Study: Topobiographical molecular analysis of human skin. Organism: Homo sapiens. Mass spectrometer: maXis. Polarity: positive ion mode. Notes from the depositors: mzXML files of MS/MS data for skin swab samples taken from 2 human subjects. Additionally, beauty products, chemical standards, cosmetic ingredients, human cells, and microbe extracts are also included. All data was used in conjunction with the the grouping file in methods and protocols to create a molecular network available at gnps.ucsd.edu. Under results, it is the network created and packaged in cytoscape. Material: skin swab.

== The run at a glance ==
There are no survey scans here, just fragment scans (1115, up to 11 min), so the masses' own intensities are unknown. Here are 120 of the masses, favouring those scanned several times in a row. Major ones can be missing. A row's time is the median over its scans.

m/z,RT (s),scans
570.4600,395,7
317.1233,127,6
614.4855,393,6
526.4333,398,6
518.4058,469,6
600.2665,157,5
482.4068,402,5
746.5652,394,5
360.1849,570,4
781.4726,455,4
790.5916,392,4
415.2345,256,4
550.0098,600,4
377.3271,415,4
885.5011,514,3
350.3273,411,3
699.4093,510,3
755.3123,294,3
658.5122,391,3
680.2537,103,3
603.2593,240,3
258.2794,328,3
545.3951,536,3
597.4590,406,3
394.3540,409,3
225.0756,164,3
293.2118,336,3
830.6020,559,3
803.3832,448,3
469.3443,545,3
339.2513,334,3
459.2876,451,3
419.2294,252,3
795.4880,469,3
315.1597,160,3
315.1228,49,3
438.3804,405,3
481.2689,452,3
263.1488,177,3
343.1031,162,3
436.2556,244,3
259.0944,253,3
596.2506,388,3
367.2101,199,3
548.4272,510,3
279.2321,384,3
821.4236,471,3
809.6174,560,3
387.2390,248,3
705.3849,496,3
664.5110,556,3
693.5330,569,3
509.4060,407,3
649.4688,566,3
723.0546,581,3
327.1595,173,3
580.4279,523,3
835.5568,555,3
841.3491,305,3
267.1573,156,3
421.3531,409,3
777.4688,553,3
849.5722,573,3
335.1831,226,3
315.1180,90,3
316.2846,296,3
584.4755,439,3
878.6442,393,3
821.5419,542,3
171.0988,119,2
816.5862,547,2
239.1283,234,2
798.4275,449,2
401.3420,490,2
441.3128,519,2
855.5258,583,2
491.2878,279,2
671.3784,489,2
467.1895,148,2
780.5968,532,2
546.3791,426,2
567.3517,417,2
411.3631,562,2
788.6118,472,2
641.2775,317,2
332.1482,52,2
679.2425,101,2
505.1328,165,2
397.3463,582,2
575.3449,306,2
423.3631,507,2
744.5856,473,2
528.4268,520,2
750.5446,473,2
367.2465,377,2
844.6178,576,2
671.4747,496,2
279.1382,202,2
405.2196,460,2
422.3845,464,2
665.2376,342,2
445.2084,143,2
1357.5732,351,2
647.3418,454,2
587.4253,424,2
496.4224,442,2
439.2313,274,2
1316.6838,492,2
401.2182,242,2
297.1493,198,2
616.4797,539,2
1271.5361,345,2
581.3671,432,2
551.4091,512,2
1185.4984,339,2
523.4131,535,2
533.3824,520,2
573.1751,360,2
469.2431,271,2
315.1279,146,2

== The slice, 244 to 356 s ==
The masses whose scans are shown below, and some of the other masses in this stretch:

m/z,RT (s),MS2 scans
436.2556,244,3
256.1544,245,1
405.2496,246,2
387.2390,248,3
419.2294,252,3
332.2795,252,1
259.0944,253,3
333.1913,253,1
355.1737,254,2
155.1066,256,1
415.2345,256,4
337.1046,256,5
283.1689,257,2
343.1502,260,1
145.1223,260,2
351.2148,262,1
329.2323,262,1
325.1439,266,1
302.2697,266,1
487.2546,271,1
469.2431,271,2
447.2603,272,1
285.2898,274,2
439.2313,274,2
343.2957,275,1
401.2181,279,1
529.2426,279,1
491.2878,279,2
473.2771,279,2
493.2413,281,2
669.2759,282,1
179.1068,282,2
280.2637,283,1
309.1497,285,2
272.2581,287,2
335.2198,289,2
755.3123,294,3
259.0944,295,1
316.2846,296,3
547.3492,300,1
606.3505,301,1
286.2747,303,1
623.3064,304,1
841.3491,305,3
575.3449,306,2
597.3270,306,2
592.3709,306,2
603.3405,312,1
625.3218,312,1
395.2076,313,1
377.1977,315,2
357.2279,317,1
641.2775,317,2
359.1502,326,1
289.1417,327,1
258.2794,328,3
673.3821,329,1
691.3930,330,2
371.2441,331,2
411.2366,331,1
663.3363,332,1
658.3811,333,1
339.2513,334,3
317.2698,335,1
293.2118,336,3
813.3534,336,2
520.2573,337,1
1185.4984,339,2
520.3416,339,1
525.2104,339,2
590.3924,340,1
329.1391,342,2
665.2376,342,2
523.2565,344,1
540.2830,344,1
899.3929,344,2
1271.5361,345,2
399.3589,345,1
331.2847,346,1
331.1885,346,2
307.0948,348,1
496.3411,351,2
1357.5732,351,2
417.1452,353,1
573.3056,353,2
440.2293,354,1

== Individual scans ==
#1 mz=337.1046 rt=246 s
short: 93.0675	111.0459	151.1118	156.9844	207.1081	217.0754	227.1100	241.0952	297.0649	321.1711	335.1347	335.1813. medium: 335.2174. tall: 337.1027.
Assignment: Tentative composition C18H18NaO5+. This ion alone may not settle the call.

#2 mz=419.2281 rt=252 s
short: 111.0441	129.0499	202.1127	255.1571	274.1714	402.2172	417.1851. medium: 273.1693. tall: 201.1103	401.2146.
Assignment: Mass differences fit H2O to 401.2146, C6H10O4 to 273.1693. [M+H]+ of C20H34O9; best candidate, uncertain: (AA-BD)2 linear, O=C(O)CCCCC(=O)OCCCCOC(=O)CCCCC(=O)OCCCCO.
Structure candidates for C20H34O9 [M+H]+, most likely first:
62% (AA-BD)2 linear, O=C(O)CCCCC(=O)OCCCCOC(=O)CCCCC(=O)OCCCCO
38% something else

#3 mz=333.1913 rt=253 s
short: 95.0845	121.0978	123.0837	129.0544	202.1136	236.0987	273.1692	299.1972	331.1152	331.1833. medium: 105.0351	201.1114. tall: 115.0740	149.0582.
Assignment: Mass differences fit C2H4O2 to 273.1692. C16H29O7+; most likely C16H28O7 as [M+H]+. No structure assigned. A better scan would help confirm this.

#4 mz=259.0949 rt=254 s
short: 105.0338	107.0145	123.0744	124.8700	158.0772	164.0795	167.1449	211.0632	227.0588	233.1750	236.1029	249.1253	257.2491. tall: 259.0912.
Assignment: The ion is C13H16NaO4+. This ion alone may not settle the call.

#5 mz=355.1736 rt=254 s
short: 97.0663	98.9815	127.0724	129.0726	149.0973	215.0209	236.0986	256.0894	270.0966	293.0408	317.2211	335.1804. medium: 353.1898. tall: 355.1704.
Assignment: Comes out with scan 3, and the two masses fit one molecule, C16H28O7, as [M+H]+ there and [M+Na]+ here. The ion is then C16H28NaO7+.

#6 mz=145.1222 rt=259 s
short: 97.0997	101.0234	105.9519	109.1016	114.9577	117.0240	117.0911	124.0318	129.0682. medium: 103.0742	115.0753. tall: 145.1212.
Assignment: Mass differences fit C2H4 to 117.0911, 2 H2O to 109.1016, C3H6 to 103.0742. C8H17O2+; most likely C8H16O2 as [M+H]+. No structure assigned.
Structure candidates for C8H16O2 [M+H]+, most likely first:
39% Methyl heptanoate, CCCCCCC(=O)OC
14% octanoate, CCCCCCCC(=O)O
9% Valeraldehyde propyleneglycol acetal, CCCCC1OCC(C)O1
38% something else

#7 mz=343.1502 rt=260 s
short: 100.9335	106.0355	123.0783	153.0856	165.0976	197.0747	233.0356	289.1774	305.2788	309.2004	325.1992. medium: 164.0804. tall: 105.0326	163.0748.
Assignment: Tentatively Di(propylene glycol) dibenzoate, CC(COCC(C)OC(=O)c1ccccc1)OC(=O)c1ccccc1 or a related isomer (C20H22O5, [M+H]+). A better scan would help confirm this.
Structure candidates for C20H22O5 [M+H]+, most likely first:
26% Di(propylene glycol) dibenzoate, CC(COCC(C)OC(=O)c1ccccc1)OC(=O)c1ccccc1
18% 2-(2-benzoyloxypropoxy)propyl benzoate, CC(COC(=O)c1ccccc1)OCC(C)OC(=O)c1ccccc1
7% 3-(3-benzoyloxypropoxy)propyl benzoate, O=C(OCCCOCCCOC(=O)c1ccccc1)c1ccccc1
49% something else

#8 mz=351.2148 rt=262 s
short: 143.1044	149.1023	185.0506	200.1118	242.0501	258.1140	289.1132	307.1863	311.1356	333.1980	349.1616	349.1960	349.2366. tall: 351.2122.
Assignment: Tentative composition C18H32NaO5+. This ion alone may not settle the call.

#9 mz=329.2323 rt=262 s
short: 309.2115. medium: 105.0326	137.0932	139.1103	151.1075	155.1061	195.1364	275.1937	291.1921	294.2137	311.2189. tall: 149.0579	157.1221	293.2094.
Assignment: Mass differences fit H2O to 311.2189, 2 H2O to 293.2094. Tentative composition C18H33O5+.

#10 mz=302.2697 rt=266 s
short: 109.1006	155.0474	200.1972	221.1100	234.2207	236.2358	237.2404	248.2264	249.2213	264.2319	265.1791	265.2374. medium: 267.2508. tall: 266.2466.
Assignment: Mass differences fit 2 H2O to 266.2466. Tentative composition C17H36NO3+. A better scan would help confirm this.

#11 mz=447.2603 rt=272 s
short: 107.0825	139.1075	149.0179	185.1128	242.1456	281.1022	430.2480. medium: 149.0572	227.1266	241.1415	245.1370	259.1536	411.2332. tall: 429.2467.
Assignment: Mass differences fit H2O to 429.2467. Tentative composition C22H39O9+.

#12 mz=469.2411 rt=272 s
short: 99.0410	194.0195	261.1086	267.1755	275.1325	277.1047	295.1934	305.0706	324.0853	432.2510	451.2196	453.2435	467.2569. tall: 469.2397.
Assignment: The ion is C22H38NaO9+. This ion alone may not settle the call.

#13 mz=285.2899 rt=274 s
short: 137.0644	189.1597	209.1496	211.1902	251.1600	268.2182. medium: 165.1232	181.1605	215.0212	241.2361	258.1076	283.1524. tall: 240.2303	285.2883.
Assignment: Mass differences fit C2H7N to 240.2303. Tentative composition C17H37N2O+. A better scan would help confirm this. Much of the strong signal is not assigned to this ion.

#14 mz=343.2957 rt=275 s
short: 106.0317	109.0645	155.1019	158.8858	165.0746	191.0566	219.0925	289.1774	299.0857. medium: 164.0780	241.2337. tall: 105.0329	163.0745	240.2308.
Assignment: Tentative composition C19H39N2O3+. A better scan would help confirm this.

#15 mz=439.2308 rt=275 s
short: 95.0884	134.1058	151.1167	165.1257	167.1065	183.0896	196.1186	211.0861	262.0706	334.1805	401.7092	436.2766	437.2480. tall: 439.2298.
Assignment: Tentative composition C21H36NaO8+. This ion alone may not settle the call.

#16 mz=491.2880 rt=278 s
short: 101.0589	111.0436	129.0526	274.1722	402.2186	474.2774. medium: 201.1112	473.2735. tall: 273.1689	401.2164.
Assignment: Mass differences fit H2O to 473.2735. [M+H]+ of C24H42O10; best candidate, uncertain: O=C(CCCCC(=O)OCCCCOC(=O)CCCCC(=O)OCCCCO)OCCCCO. Class: Carboxylic acids and derivatives.
Structure candidates for C24H42O10 [M+H]+, most likely first:
64% O=C(CCCCC(=O)OCCCCOC(=O)CCCCC(=O)OCCCCO)OCCCCO
36% something else

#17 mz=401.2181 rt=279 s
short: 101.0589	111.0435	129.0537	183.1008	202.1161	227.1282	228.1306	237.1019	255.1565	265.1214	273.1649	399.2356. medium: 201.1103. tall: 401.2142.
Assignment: Mass differences fit C6H10O4 to 255.1565. Tentative composition C20H33O8+. A better scan would help confirm this.

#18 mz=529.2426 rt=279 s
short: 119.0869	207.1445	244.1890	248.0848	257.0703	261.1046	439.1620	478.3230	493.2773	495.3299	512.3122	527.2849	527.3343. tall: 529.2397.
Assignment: Appears at about the same time as scan 16, and the two masses fit one molecule, C24H42O10, as [M+H]+ there and [M+K]+ here. So this ion is probably C24H42KO10+.

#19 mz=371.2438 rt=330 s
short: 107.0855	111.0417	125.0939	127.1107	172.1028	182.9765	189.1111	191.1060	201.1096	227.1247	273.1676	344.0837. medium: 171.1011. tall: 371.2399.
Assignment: Tentative composition C20H35O6+. A better scan would help confirm this.

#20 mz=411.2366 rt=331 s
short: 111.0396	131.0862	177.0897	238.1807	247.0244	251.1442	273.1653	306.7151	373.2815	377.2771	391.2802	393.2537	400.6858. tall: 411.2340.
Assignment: The ion is C20H36NaO7+. This ion alone may not settle the call.

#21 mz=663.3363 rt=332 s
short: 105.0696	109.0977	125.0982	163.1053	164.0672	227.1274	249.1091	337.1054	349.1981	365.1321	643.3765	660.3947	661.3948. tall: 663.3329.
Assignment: Tentative composition C33H52NaO12+. This ion alone may not settle the call.

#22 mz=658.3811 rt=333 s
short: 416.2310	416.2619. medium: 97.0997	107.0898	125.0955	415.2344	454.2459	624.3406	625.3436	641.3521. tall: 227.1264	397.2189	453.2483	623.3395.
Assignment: Mass differences fit NH3 to 641.3521, H2O + NH3 to 623.3395. Tentative composition C33H56NO12+. A better scan would help confirm this.

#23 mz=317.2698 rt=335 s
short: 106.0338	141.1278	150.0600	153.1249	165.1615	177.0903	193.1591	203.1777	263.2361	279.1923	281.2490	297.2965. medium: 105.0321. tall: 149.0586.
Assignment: Mass differences fit 3 H2O to 263.2361. Fragments: 263.2361 C18H31O+, 203.1777 C15H23+. Tentative composition C18H37O4+.

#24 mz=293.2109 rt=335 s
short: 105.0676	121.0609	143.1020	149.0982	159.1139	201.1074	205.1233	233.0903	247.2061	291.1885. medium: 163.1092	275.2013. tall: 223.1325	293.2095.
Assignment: Mass differences fit H2O to 275.2013, CH2O2 to 247.2061. Tentative composition C18H29O3+.

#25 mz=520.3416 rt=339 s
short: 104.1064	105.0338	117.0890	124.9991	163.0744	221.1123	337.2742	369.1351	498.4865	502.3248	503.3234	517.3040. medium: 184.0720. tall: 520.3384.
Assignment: Mass differences fit H2O to 502.3248. Assigned ions: 184.0720 C5H15NO4P+, 163.0744 C10H11O2+, 124.9991 C2H6O4P+, 104.1064 C5H14NO+. Tentatively the lipid LPC 18:2 (C26H50NO7P, [M+H]+).

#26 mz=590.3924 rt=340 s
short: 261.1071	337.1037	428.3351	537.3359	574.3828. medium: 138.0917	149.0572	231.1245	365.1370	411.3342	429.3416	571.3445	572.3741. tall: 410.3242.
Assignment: Mass differences fit C6H10O5 to 428.3351, C6H12O6 to 410.3242. Fragments: 572.3741 C30H54NO9+, 410.3242 C24H44NO4+, 149.0572 C9H9O2+, 138.0917 C8H12NO+. Tentative composition C30H56NO10+.

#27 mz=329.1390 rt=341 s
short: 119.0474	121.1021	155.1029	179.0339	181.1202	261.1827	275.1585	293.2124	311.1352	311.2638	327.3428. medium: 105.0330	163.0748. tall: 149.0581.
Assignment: C19H21O5+; most likely C19H20O5 as [M+H]+. No structure assigned.

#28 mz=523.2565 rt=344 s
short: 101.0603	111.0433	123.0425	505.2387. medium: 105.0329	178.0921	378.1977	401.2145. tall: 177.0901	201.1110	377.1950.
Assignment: Mass differences fit C6H10O4 to 377.1950. Tentative composition C27H39O10+.

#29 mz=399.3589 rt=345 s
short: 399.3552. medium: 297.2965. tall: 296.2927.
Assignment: [M+H]+ of C23H46N2O3; probably pendecamaine, CCCCCCCCCCCCCCCC(=O)NCCC[N+](C)(C)CC(=O)[O-] or a near isomer. Class: Carboxylic acids and derivatives.

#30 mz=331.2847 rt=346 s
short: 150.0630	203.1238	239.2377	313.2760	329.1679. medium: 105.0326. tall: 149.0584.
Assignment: The ion is C19H39O4+. A better scan would help confirm this.

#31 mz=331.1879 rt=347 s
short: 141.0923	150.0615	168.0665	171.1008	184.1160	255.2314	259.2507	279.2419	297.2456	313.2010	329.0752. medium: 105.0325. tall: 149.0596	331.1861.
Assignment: Tentative composition C18H28NaO4+. A better scan would help confirm this.
Structure candidates for C18H28O4 [M+Na]+, most likely first:
24% 2-(2-heptoxyethoxy)ethyl benzoate, CCCCCCCOCCOCCOC(=O)c1ccccc1
76% something else

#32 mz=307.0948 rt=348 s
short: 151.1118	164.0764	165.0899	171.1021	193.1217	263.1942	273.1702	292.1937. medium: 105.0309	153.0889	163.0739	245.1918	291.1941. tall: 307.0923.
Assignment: Peaks explained: 165.0899 C10H13O2+, 105.0309 C5H6NaO+. Tentative composition C17H16NaO4+.

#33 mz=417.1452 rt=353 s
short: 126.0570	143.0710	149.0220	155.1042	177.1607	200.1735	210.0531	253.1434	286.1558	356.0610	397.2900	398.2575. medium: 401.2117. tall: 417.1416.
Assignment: Tentative composition C20H27NaO6P+. This ion alone may not settle the call.

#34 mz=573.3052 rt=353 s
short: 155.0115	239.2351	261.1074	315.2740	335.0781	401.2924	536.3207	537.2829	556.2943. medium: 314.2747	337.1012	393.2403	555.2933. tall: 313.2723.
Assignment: Mass differences fit H2O to 555.2933, C6H12O6 to 393.2403. Fragments: 555.2933 C25H48O11P+, 313.2723 C19H37O3+. Probably LPI 16:0, C25H49O12P, as [M+H]+.

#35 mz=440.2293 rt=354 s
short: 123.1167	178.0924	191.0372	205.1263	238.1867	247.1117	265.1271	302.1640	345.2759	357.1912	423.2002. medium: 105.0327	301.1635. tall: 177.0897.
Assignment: Tentative composition C22H34NO8+. A better scan would help confirm this.

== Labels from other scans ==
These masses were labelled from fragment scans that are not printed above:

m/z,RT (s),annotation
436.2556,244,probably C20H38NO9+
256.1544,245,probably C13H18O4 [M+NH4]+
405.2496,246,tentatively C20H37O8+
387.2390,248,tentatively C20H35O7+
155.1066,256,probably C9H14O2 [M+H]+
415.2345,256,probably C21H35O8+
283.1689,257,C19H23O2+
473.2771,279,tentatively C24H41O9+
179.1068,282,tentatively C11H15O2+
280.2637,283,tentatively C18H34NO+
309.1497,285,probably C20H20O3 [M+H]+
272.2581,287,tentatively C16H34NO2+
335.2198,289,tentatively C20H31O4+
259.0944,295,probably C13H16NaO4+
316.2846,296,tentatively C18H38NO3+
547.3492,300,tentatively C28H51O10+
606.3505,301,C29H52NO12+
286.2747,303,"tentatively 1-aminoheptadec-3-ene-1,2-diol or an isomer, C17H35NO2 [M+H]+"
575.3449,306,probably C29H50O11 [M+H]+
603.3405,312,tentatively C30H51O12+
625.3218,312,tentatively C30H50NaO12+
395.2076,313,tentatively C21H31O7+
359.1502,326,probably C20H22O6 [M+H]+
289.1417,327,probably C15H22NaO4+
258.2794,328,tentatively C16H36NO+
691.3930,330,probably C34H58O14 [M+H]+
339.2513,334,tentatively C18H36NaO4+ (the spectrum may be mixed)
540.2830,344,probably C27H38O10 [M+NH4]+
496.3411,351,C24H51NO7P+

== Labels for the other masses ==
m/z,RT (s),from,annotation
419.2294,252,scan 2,"tentatively (AA-BD)2 linear, C20H34O9 [M+H]+, usually a lab contaminant"
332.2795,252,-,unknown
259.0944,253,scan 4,probably C13H16NaO4+
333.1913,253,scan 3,probably C16H28O7 [M+H]+
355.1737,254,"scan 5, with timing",probably [M+Na]+ of the molecule that gives 333.1913 (C16H28O7)
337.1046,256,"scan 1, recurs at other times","tentatively C18H18NaO5+ (perhaps background, or a peak's tail)"
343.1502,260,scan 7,"tentatively Di(propylene glycol) dibenzoate or an isomer, C20H22O5 [M+H]+, usually a lab contaminant"
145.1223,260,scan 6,probably C8H16O2 [M+H]+
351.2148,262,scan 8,tentatively C18H32NaO5+
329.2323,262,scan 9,tentatively C18H33O5+
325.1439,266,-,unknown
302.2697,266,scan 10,tentatively C17H36NO3+
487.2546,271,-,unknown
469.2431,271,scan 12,probably C22H38NaO9+
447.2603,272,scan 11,tentatively C22H39O9+
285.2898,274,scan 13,tentatively C17H37N2O+ (the spectrum may be mixed)
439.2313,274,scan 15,tentatively C21H36NaO8+
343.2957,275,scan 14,tentatively C19H39N2O3+
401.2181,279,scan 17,tentatively C20H33O8+
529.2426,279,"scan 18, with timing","probably [M+K]+ of the molecule that gives 491.2878 (C24H42O10), usually a lab contaminant"
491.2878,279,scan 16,"tentatively O=C(CCCCC(=O)OCCCCOC(=O)CCCCC(=O)OCCCCO)OCCCCO, C24H42O10 [M+H]+, usually a lab contaminant"
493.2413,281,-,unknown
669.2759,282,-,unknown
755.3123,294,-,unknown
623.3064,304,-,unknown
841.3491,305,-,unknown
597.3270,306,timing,probably [M+Na]+ of the molecule that gives 575.3449 (C29H50O11)
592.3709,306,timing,probably [M+NH4]+ of the molecule that gives 575.3449 (C29H50O11)
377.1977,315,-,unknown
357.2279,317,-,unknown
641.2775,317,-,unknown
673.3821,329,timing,probably [M+H-H2O]+ of the molecule that gives 691.3930 (C34H58O14)
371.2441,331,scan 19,tentatively C20H35O6+
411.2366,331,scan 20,probably C20H36NaO7+
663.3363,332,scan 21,tentatively C33H52NaO12+
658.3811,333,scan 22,tentatively C33H56NO12+
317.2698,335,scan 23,tentatively C18H37O4+
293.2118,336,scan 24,tentatively C18H29O3+
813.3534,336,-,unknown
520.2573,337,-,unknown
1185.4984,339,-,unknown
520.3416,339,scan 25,"tentatively LPC 18:2, C26H50NO7P [M+H]+"
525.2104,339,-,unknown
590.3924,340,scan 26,tentatively C30H56NO10+
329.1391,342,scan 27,probably C19H20O5 [M+H]+
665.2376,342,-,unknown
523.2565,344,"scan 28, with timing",probably [M+H]+ of the molecule that gives 540.2830 (C27H38O10)
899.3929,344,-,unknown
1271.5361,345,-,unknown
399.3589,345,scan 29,"likely pendecamaine or an isomer, C23H46N2O3 [M+H]+, usually a lab contaminant"
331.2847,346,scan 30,probably C19H39O4+
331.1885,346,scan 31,tentatively C18H28NaO4+
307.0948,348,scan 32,tentatively C17H16NaO4+
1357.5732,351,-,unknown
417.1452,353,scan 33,tentatively C20H27NaO6P+
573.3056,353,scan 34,"likely LPI 16:0, C25H49O12P [M+H]+"
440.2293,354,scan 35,tentatively C22H34NO8+

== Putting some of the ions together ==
- At 253 s, 2 masses probably come from one molecule, C16H28O7: 333.1913 [M+H]+ and 355.1737 [M+Na]+.
- At 279 s, 2 masses probably come from one molecule, tentatively O=C(CCCCC(=O)OCCCCOC(=O)CCCCC(=O)OCCCCO)OCCCCO (C24H42O10), usually a lab contaminant: 491.2878 [M+H]+ and 529.2426 [M+K]+.
- At 306 s, 3 masses probably come from one molecule, C29H50O11: 575.3449 [M+H]+, 597.3270 [M+Na]+ and 592.3709 [M+NH4]+.
- At 330 s, 2 masses probably come from one molecule, C34H58O14: 691.3930 [M+H]+ and 673.3821 [M+H-H2O]+.
- At 344 s, 2 masses probably come from one molecule, C27H38O10: 540.2830 [M+NH4]+ and 523.2565 [M+H]+.